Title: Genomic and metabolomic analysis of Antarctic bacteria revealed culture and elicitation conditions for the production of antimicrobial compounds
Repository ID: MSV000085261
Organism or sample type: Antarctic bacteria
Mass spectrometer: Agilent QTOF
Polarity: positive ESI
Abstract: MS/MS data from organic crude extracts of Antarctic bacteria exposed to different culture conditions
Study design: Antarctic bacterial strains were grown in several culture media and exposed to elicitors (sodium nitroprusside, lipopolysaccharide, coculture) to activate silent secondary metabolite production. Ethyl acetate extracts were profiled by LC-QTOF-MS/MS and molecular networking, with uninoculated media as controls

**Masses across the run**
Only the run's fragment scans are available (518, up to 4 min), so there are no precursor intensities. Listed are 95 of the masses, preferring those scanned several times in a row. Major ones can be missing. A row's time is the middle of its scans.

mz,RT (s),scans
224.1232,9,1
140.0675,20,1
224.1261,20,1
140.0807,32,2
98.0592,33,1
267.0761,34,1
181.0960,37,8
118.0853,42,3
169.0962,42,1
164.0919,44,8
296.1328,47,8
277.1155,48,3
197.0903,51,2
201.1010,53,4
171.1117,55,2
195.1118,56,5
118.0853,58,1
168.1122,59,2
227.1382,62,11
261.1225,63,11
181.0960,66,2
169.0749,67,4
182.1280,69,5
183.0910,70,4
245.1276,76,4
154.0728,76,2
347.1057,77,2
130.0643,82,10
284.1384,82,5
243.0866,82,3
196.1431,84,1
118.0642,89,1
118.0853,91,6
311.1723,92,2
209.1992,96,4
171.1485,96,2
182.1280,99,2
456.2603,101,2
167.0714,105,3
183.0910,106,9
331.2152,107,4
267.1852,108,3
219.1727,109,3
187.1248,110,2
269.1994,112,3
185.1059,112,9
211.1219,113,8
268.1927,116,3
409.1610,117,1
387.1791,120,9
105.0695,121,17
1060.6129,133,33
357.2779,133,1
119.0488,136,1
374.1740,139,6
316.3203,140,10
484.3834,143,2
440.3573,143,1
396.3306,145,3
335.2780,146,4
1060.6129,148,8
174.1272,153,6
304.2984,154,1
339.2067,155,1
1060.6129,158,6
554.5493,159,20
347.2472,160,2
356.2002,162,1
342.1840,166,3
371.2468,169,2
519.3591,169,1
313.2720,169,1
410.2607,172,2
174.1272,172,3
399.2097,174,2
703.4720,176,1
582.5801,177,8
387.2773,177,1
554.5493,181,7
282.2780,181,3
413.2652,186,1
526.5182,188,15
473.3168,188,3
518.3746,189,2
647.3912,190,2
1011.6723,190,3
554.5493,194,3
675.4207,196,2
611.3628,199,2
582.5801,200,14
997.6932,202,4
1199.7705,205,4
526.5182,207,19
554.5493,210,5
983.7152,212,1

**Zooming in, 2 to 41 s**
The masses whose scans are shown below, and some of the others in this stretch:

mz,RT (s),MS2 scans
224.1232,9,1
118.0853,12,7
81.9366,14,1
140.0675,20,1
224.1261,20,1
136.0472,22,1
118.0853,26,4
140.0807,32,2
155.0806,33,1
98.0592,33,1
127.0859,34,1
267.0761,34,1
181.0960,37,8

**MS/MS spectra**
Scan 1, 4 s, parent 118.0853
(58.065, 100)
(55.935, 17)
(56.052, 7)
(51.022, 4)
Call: The ion is C5H12NO2+. Estimated probability 0.98.
Annotated peaks:
58.065 C3H8N+ (loss of C2H4O2)

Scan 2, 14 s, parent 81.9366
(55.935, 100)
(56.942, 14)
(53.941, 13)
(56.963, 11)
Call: Likely inorganic or metal-containing ion. Estimated probability 0.80.

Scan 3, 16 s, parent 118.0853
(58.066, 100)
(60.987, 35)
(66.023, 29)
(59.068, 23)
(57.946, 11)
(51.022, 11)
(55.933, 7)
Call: Best ion formula, uncertain: C5H12NO2+. Estimated probability 0.89.
Annotated peaks:
51.022 C4H3+
58.066 C3H8N+ (loss of C2H4O2)

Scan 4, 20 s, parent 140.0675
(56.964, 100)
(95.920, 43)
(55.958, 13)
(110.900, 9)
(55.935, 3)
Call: The ion is C5H11NNaO2+. This ion alone may not settle the call. Some main peaks are unassigned, so the spectrum may be mixed.

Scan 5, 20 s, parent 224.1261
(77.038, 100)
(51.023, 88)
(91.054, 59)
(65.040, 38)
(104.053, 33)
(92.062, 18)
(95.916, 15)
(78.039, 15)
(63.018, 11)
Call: Best ion formula, uncertain: C12H18NO3+. A better scan would help confirm this. Estimated probability 0.90.
Annotated peaks:
51.023 C4H3+
65.040 C5H5+
77.038 C6H5+
91.054 C7H7+

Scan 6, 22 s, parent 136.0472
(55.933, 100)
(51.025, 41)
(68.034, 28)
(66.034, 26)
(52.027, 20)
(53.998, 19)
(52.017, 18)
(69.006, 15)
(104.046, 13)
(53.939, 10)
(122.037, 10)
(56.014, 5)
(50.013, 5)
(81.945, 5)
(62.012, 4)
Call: Best ion formula, uncertain: C4H7N3NaO+. This ion alone may not settle the call. Some main peaks are unassigned, so the spectrum may be mixed.

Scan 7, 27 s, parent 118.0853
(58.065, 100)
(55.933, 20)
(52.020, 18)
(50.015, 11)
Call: The ion is C5H12NO2+. Estimated probability 0.95.
Annotated peaks:
58.065 C3H8N+ (loss of C2H4O2)

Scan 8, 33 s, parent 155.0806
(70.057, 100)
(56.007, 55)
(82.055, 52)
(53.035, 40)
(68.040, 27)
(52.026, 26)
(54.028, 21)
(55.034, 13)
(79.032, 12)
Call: Best ion formula, uncertain: C7H11N2O2+. Some main peaks are unassigned, so the spectrum may be mixed.

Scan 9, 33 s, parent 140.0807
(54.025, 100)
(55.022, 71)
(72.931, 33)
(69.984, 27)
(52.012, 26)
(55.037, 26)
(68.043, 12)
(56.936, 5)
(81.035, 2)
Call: Best ion formula, uncertain: C6H10N3O+. A better scan would help confirm this. Some main peaks are unassigned, so the spectrum may be mixed.

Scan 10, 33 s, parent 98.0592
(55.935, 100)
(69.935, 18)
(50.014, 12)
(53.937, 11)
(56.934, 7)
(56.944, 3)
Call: Likely inorganic or metal-containing ion. Estimated probability 0.80.

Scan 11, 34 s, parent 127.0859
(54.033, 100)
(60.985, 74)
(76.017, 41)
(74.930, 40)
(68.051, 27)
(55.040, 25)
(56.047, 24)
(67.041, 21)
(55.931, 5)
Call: Ion C6H11N2O+, likely [M+H]+ of C6H10N2O; structure open. Some main peaks are unassigned, so the spectrum may be mixed.

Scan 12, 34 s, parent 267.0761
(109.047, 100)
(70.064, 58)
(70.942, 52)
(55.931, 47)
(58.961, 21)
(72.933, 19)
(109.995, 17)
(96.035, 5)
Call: Best ion formula, uncertain: C15H11N2O3+. A better scan would help confirm this. Some main peaks are unassigned, so the spectrum may be mixed.

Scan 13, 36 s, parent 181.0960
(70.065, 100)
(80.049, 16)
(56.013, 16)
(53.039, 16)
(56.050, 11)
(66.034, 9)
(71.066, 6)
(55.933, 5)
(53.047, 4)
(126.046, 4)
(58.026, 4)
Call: The ion is C9H13N2O2+. Estimated probability 1.00.
Annotated peaks:
53.039 C4H5+
56.013 C2H2NO+
56.050 C3H6N+
66.034 C4H4N+
70.065 C4H8N+
80.049 C5H6N+

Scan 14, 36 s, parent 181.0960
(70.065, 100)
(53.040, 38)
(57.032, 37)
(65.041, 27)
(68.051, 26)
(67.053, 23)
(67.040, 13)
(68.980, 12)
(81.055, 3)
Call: The ion is C9H13N2O2+. Estimated probability 0.99.
Annotated peaks:
53.040 C4H5+
57.032 C3H5O+
67.053 C5H7+
70.065 C4H8N+

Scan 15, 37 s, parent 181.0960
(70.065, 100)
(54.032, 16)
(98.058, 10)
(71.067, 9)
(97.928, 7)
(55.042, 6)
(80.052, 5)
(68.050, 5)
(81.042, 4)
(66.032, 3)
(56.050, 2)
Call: The ion is C9H13N2O2+. Estimated probability 1.00.
Annotated peaks:
54.032 C3H4N+
68.050 C4H6N+
70.065 C4H8N+
98.058 C5H8NO+ (loss of C4H5NO)

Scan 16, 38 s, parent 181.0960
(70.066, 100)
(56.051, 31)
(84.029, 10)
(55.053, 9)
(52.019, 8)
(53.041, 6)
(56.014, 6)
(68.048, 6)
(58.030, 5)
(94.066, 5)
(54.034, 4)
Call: The ion is C9H13N2O2+. Estimated probability 0.99.
Annotated peaks:
52.019 C3H2N+
55.053 C4H7+
56.014 C2H2NO+
56.051 C3H6N+
68.048 C4H6N+
70.066 C4H8N+
94.066 C6H8N+ (loss of C3H5NO2)

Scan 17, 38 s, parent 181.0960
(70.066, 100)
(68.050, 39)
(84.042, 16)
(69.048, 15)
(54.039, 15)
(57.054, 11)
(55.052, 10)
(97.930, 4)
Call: The ion is C9H13N2O2+. Estimated probability 1.00.
Annotated peaks:
55.052 C4H7+
68.050 C4H6N+
70.066 C4H8N+

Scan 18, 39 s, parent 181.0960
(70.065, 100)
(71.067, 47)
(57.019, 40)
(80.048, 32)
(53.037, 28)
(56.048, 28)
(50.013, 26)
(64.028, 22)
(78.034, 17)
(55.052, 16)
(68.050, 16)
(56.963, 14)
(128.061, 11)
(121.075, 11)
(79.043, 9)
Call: Best ion formula, uncertain: C9H13N2O2+. Estimated probability 0.79.
Annotated peaks:
53.037 C4H5+
55.052 C4H7+
68.050 C4H6N+
70.065 C4H8N+
78.034 C5H4N+
80.048 C5H6N+
121.075 C7H9N2+ (loss of C2H4O2)

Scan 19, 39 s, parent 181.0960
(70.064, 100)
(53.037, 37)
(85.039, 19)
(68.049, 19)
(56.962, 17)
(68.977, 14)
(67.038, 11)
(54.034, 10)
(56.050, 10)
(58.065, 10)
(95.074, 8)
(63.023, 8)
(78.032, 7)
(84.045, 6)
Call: The ion is C9H13N2O2+. Estimated probability 0.98.
Annotated peaks:
53.037 C4H5+
54.034 C3H4N+
56.050 C3H6N+
58.065 C3H8N+
63.023 C5H3+
68.049 C4H6N+
70.064 C4H8N+
78.032 C5H4N+
84.045 C4H6NO+ (loss of C5H7NO)
85.039 C3H5N2O+ (loss of C6H8O)

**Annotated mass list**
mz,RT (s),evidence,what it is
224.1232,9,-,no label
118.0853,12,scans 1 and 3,C5H12NO2+
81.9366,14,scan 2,probably an inorganic or metal-containing ion
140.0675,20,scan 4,probably C5H11NNaO2+ (the spectrum may be mixed)
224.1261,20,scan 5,tentatively C12H18NO3+
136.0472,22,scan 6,tentatively C4H7N3NaO+ (the spectrum may be mixed)
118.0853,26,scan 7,C5H12NO2+
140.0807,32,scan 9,tentatively C6H10N3O+ (the spectrum may be mixed)
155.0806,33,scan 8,tentatively C7H11N2O2+ (the spectrum may be mixed)
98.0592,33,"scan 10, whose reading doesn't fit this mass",no label
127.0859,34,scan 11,probably C6H10N2O [M+H]+ (the spectrum may be mixed)
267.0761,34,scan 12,tentatively C15H11N2O3+ (the spectrum may be mixed)
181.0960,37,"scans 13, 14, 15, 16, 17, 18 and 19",C9H13N2O2+